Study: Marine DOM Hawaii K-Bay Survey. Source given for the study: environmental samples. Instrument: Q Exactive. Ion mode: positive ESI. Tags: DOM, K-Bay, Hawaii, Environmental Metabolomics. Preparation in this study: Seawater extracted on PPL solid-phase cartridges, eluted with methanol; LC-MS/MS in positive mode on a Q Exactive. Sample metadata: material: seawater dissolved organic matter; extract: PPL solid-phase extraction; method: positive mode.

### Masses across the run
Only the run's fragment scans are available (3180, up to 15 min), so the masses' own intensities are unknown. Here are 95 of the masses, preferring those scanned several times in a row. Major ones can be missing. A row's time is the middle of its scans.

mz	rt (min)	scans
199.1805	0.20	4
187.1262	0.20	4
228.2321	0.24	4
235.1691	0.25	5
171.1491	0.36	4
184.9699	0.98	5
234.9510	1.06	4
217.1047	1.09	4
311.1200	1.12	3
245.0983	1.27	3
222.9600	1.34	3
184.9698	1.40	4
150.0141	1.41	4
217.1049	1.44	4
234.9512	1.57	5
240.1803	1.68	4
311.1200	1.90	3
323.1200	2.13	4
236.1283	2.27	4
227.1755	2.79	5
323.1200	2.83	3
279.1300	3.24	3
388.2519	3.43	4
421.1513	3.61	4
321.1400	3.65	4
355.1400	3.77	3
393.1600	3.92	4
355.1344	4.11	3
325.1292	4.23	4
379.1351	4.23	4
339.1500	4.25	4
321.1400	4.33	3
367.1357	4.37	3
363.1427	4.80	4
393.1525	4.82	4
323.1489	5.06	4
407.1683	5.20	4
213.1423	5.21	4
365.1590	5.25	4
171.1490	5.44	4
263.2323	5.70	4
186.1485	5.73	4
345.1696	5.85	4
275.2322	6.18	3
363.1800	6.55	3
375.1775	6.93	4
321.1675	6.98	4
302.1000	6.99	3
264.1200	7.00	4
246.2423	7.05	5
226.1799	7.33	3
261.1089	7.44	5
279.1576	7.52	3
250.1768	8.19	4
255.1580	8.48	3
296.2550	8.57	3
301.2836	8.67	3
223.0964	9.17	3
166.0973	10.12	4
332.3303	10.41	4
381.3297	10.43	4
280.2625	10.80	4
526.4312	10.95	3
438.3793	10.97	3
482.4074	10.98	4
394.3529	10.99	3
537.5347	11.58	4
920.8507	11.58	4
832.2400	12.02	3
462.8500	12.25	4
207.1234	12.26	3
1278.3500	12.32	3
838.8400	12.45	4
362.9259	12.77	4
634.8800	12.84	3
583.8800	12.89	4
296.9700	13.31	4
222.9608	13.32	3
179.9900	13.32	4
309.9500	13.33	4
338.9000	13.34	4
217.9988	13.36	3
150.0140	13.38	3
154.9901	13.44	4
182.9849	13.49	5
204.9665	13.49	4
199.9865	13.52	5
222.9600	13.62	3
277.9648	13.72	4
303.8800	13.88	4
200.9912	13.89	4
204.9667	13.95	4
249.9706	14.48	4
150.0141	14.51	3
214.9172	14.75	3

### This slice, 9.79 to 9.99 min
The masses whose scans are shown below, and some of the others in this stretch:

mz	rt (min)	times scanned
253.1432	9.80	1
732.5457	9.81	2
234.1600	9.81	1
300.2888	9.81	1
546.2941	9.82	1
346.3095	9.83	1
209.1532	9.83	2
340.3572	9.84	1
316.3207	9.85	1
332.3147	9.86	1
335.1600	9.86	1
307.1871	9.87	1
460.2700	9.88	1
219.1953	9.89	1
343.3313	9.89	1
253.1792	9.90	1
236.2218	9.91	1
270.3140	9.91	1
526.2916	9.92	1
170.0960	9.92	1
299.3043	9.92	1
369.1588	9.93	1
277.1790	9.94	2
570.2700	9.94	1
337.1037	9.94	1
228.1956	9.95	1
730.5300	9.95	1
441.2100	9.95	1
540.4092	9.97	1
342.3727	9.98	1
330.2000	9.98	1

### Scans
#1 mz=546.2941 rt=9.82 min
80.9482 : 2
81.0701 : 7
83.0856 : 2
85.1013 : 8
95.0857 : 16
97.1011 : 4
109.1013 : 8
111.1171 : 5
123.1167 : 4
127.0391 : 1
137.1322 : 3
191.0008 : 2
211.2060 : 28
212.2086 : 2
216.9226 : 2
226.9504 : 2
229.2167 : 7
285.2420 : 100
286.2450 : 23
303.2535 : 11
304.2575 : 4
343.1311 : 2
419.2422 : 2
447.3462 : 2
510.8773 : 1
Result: A weak lead: SQMG 14:0, C23H44O11S, [M+NH4]+.
Annotated peaks: 303.2535: C17H35O4+ | 285.2420: C17H33O3+ | 229.2167: C14H29O2+ | 211.2060: C14H27O+ | 123.1167: C9H15+ | 111.1171: C8H15+ | 109.1013: C8H13+ | 97.1011: C7H13+ | 95.0857: C7H11+ | 85.1013: C6H13+ | 81.0701: C6H9+

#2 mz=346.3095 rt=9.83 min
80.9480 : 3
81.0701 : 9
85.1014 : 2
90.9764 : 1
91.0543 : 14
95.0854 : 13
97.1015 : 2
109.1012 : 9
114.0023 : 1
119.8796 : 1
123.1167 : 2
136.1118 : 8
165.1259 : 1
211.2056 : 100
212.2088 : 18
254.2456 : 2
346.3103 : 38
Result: Likely formula C23H40NO ([M]+, ion C23H40NO+).
Chance of each structure for C23H40NO [M]+: CCCCCCCCCCC(=O)CCC[N+](C)(C)Cc1ccccc1 (in silico) 17% | not listed 83%
Annotated peaks: 346.3103: precursor | 211.2056: C14H27O+ (loss of C9H13N) | 136.1118: C9H14N+ | 109.1012: C8H13+ | 95.0854: C7H11+ | 91.0543: C7H7+ | 81.0701: C6H9+

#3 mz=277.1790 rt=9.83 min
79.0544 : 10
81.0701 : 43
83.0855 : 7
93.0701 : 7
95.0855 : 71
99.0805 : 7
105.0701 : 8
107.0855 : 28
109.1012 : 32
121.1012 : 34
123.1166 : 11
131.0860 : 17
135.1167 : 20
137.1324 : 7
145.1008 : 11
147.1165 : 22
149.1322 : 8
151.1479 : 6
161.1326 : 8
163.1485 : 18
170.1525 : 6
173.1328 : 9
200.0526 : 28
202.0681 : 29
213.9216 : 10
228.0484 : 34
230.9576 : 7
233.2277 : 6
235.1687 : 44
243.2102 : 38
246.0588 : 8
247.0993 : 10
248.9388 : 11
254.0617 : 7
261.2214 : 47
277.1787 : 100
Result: Ion formula probably C17H25O3+.
Annotated peaks: 277.1787: precursor | 235.1687: C15H23O2+ (loss of C2H2O) | 173.1328: C13H17+ (loss of C4H8O3) | 163.1485: C12H19+ (loss of C5H6O3) | 161.1326: C12H17+ (loss of C5H8O3) | 151.1479: C11H19+ (loss of C6H6O3) | 149.1322: C11H17+ (loss of C6H8O3) | 147.1165: C11H15+ (loss of C6H10O3) | 145.1008: C11H13+ (loss of C6H12O3) | 137.1324: C10H17+ (loss of C7H8O3) | 135.1167: C10H15+ (loss of C7H10O3) | 131.0860: C10H11+ (loss of C7H14O3) | 123.1166: C9H15+ (loss of C8H10O3) | 121.1012: C9H13+ (loss of C8H12O3) | 109.1012: C8H13+ (loss of C9H12O3) | 107.0855: C8H11+ (loss of C9H14O3) | 105.0701: C8H9+ (loss of C9H16O3) | 99.0805: C6H11O+ (loss of C11H14O2) | 95.0855: C7H11+ (loss of C10H14O3) | 93.0701: C7H9+ (loss of C10H16O3) | 83.0855: C6H11+ (loss of C11H14O3) | 81.0701: C6H9+ (loss of C11H16O3) | 79.0544: C6H7+ (loss of C11H18O3)

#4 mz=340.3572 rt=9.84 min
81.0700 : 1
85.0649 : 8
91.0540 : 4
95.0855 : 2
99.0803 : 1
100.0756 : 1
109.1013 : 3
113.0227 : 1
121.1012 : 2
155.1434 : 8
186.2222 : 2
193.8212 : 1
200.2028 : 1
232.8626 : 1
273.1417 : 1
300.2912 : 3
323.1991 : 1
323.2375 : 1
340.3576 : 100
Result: Ion formula probably C22H46NO+.
Chance of each structure for C22H45NO [M+H]+: N-(4-pentoxypent-4-enyl)-N-propylnonan-1-amine, C=C(CCCN(CCC)CCCCCCCCC)OCCCCC 12% | Docosanamide, CCCCCCCCCCCCCCCCCCCCCC(N)=O 6% | not listed 82%
Annotated peaks: 340.3576: precursor | 186.2222: C12H28N+ (loss of C10H18O) | 155.1434: C10H19O+ (loss of C12H27N) | 121.1012: C9H13+ | 109.1013: C8H13+ | 100.0756: C5H10NO+ | 99.0803: C6H11O+ | 95.0855: C7H11+ | 85.0649: C5H9O+ | 81.0700: C6H9+

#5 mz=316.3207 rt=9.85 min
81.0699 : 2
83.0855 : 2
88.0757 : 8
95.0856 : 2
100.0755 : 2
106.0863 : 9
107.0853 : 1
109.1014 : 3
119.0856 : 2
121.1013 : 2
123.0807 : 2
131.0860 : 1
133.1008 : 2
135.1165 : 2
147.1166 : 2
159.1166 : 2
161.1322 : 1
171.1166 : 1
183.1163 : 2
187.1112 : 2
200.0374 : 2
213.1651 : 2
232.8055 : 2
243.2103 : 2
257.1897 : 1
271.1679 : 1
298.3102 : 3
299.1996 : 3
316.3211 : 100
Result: Ion formula probably C19H42NO2+.
Chance of each structure for C19H38O2 [M+NH4]+: FA 19:0, CCCCCCCCCCCCCCCCCCC(=O)O 25% | Methyl stearate, CCCCCCCCCCCCCCCCCC(=O)OC 11% | not listed 64%
Annotated peaks: 316.3211: precursor | 298.3102: C19H40NO+ (loss of H2O) | 135.1165: C10H15+ | 121.1013: C9H13+ | 109.1014: C8H13+ | 107.0853: C8H11+ | 106.0863: C4H12NO2+ | 100.0755: C5H10NO+ | 95.0856: C7H11+ | 88.0757: C4H10NO+ | 83.0855: C6H11+ | 81.0699: C6H9+

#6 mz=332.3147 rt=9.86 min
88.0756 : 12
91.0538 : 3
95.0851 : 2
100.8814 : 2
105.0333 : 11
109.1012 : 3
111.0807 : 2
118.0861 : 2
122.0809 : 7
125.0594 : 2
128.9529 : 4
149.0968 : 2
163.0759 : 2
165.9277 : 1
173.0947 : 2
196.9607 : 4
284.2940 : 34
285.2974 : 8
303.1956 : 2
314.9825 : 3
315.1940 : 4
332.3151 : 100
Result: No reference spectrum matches. Tentative formulas, best first: C19H42NO3+, score 0.40. Fragments with one fitting formula: 122.0809 C4H12NO3+, 118.0861 C5H12NO2+, 111.0807 C7H11O+, 109.1012 C8H13+, 95.0851 C7H11+, 91.0538 C7H7+, 88.0756 C4H10NO+.

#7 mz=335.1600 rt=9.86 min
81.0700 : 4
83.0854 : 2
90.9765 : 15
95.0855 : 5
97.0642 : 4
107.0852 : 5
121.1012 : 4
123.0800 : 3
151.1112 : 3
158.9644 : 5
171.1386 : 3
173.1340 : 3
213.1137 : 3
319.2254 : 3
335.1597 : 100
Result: Ion formula probably C17H23N2O5+. This spectrum alone may not be enough to confirm it.
Annotated peaks: 335.1597: precursor | 171.1386: C10H19O2+ (loss of C7H4N2O3) | 151.1112: C10H15O+ (loss of C7H8N2O4) | 123.0800: C8H11O+ | 121.1012: C9H13+ | 107.0852: C8H11+ | 97.0642: C6H9O+ | 95.0855: C7H11+ | 83.0854: C6H11+ | 81.0700: C6H9+

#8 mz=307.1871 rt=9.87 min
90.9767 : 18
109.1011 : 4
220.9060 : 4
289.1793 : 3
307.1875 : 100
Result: Ion formula probably C16H28NaO4+.

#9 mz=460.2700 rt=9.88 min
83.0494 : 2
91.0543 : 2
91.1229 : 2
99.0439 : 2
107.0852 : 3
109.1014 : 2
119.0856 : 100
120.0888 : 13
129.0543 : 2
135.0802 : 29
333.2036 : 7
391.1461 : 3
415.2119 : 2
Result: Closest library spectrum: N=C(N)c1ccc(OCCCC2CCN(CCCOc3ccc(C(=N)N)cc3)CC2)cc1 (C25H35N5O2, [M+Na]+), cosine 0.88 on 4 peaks; too weak to name it. No confident formula. Fragments with one fitting formula: 119.0856 C9H11+.

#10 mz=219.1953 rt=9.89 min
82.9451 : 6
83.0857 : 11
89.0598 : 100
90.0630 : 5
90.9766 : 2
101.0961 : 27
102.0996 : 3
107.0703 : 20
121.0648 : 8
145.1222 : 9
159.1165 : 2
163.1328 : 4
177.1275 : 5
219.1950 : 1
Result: [M+H]+ of C12H26O3, probably 1-[2-(2-butoxyethoxy)ethoxy]butane, CCCCOCCOCCOCCCC. Class: Organooxygen compounds.
Chance of each structure for C12H26O3 [M+H]+: 1-[2-(2-butoxyethoxy)ethoxy]butane, CCCCOCCOCCOCCCC 70% | not listed 30%
Annotated peaks: 219.1950: precursor | 145.1222: C8H17O2+ (*CCOCCOCCCC) | 107.0703: C4H11O3+ (loss of C8H16) | 101.0961: C6H13O+ (*CCOCCCC) | 83.0857: C6H11+

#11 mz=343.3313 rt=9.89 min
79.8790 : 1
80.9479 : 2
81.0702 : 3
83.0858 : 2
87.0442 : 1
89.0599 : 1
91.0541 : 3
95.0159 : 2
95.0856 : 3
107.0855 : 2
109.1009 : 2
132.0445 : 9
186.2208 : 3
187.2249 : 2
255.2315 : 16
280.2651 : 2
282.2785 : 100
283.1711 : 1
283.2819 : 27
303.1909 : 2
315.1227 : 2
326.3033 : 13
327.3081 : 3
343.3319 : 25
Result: Likely formula C20H42N2O2 ([M+H]+, ion C20H43N2O2+).
Annotated peaks: 343.3319: precursor | 282.2785: C18H36NO+ (loss of C2H7NO) | 255.2315: C16H31O2+ (loss of C4H12N2)

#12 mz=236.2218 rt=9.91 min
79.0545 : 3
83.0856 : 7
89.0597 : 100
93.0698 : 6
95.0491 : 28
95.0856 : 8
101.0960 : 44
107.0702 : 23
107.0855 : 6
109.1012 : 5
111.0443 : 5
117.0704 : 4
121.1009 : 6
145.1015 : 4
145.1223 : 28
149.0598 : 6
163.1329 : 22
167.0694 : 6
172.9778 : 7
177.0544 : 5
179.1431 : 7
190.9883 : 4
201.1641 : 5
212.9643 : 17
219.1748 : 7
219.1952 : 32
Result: Elutes with scan 10, and the two masses fit one molecule, C12H26O3, as [M+H]+ there and [M+NH4]+ here. [M+NH4]+ of C12H26O3, probably 1-[2-(2-butoxyethoxy)ethoxy]butane, CCCCOCCOCCOCCCC. Class: Organooxygen compounds.
Chance of each structure for C12H26O3 [M+NH4]+: 1-[2-(2-butoxyethoxy)ethoxy]butane, CCCCOCCOCCOCCCC 77% | not listed 23%
Annotated peaks: 219.1952: C12H27O3+ (loss of NH3) | 163.1329: C8H19O3+ (*OCCOCCOCCCC) | 121.1009: C9H13+ | 109.1012: C8H13+ | 107.0855: C8H11+ | 107.0702: C4H11O3+ (loss of C8H19N) | 101.0960: C6H13O+ (*CCOCCCC) | 95.0856: C7H11+ | 93.0698: C7H9+ | 83.0856: C6H11+

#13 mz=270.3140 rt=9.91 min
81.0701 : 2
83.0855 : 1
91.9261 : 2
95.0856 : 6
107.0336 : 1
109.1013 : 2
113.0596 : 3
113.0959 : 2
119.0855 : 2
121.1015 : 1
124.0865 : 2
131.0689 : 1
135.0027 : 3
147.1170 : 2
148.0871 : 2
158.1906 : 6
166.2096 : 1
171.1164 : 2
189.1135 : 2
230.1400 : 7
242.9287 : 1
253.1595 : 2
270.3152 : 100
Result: Ion formula probably C18H40N+. A better scan would help confirm this.

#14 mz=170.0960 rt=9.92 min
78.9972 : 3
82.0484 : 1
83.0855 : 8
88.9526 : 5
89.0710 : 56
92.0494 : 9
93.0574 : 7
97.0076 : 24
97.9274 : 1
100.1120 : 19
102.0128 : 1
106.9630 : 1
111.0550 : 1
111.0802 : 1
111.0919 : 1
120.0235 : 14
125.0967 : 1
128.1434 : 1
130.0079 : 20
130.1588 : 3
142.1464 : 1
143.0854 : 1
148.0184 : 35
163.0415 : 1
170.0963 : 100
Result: Ion formula C12H12N+; adduct and structure open. Much of the strong signal is not assigned to this ion.

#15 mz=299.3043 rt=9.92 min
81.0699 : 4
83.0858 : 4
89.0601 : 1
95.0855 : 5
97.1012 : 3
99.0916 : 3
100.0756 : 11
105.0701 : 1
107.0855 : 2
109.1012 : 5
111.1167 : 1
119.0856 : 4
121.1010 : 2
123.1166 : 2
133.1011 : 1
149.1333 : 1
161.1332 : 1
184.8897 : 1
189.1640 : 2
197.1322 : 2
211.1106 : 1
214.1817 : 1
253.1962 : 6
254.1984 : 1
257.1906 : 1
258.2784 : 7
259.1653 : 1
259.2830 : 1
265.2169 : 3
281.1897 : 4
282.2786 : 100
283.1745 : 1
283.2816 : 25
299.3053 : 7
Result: Tentatively N-(2-aminoethyl)hexadecanamide, CCCCCCCCCCCCCCCC(=O)NCCN or a related isomer (C18H38N2O, [M+H]+).
Annotated peaks: 299.3053: precursor | 282.2786: C18H36NO+ (loss of NH3) | 258.2784: C16H36NO+ (loss of C2H3N) | 119.0856: C9H11+ | 109.1012: C8H13+ | 100.0756: C5H10NO+ (loss of C13H29N) | 95.0855: C7H11+

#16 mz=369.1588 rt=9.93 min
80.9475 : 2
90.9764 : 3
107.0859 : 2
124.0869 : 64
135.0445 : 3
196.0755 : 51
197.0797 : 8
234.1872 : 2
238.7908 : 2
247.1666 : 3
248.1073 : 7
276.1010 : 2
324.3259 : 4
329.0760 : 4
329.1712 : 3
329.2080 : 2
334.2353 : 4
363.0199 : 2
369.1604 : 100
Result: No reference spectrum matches. Tentative formulas, best first: C16H25N4O4S+, score 0.08. Fragments with one fitting formula: 124.0869 C6H10N3+.

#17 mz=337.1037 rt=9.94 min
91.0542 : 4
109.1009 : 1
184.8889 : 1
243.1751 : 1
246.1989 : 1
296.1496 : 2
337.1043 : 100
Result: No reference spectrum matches. No confident formula. Fragments with one fitting formula: 109.1009 C8H13+, 91.0542 C7H7+.

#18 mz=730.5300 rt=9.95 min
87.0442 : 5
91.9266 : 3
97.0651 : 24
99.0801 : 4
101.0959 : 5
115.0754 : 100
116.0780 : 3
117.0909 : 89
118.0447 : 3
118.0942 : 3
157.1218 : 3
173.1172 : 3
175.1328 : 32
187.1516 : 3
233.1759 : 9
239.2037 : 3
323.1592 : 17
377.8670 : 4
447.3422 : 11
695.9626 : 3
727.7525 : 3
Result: Likely formula C36H72O13 ([M+NH4]+, ion C36H76NO13+).
Chance of each structure for C36H72O13 [M+NH4]+: CC(O)COC(C)COC(C)COC(C)COC(C)COC(C)COC(C)COC(C)COC(C)COC(C)COC(C)COCC1CO1 (in silico) 11% | not listed 89%
Annotated peaks: 233.1759: C12H25O4+ | 175.1328: C9H19O3+ | 117.0909: C6H13O2+ | 115.0754: C6H11O2+ | 101.0959: C6H13O+ | 97.0651: C6H9O+ | 87.0442: C4H7O2+

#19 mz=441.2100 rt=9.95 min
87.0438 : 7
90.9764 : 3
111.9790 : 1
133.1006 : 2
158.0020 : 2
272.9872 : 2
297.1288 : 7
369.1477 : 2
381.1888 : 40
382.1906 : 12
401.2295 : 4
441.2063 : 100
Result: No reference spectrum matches. No confident formula. Mass differences fit C2H4O2 to 381.1888. Fragments with one fitting formula: 87.0438 C4H7O2+.

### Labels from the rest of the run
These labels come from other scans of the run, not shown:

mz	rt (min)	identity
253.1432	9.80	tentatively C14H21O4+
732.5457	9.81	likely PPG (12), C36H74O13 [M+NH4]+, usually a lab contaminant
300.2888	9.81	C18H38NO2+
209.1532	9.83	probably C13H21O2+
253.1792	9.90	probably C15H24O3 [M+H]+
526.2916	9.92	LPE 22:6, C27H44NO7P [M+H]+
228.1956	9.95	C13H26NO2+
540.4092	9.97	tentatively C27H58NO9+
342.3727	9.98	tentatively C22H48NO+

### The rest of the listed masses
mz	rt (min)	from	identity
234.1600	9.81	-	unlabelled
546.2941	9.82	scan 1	tentatively SQMG 14:0, C23H44O11S [M+NH4]+
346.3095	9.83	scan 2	probably C23H40NO [M]+
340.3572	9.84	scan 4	tentatively C22H46NO+
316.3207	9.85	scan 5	tentatively C19H42NO2+
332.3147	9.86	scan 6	unlabelled
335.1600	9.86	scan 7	tentatively C17H23N2O5+
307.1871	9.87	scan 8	tentatively C16H28NaO4+
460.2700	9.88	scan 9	unlabelled
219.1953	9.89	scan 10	likely 1-[2-(2-butoxyethoxy)ethoxy]butane, C12H26O3 [M+H]+, usually a lab contaminant
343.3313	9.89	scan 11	probably C20H42N2O2 [M+H]+
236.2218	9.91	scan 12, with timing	probably [M+NH4]+ of the molecule that gives 219.1953 (likely 1-[2-(2-butoxyethoxy)ethoxy]butane), usually a lab contaminant
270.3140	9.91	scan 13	tentatively C18H40N+
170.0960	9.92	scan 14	probably C12H12N+ (the spectrum may be mixed)
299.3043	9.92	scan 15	tentatively N-(2-aminoethyl)hexadecanamide or an isomer, C18H38N2O [M+H]+, usually a lab contaminant
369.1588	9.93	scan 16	unlabelled
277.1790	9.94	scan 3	tentatively C17H25O3+
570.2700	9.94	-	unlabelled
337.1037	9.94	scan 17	unlabelled
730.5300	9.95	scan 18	probably C36H72O13 [M+NH4]+
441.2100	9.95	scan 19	unlabelled
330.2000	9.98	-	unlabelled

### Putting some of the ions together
- At 9.89 min, 2 masses probably come from one molecule, likely 1-[2-(2-butoxyethoxy)ethoxy]butane (C12H26O3), usually a lab contaminant: 219.1953 [M+H]+ and 236.2218 [M+NH4]+.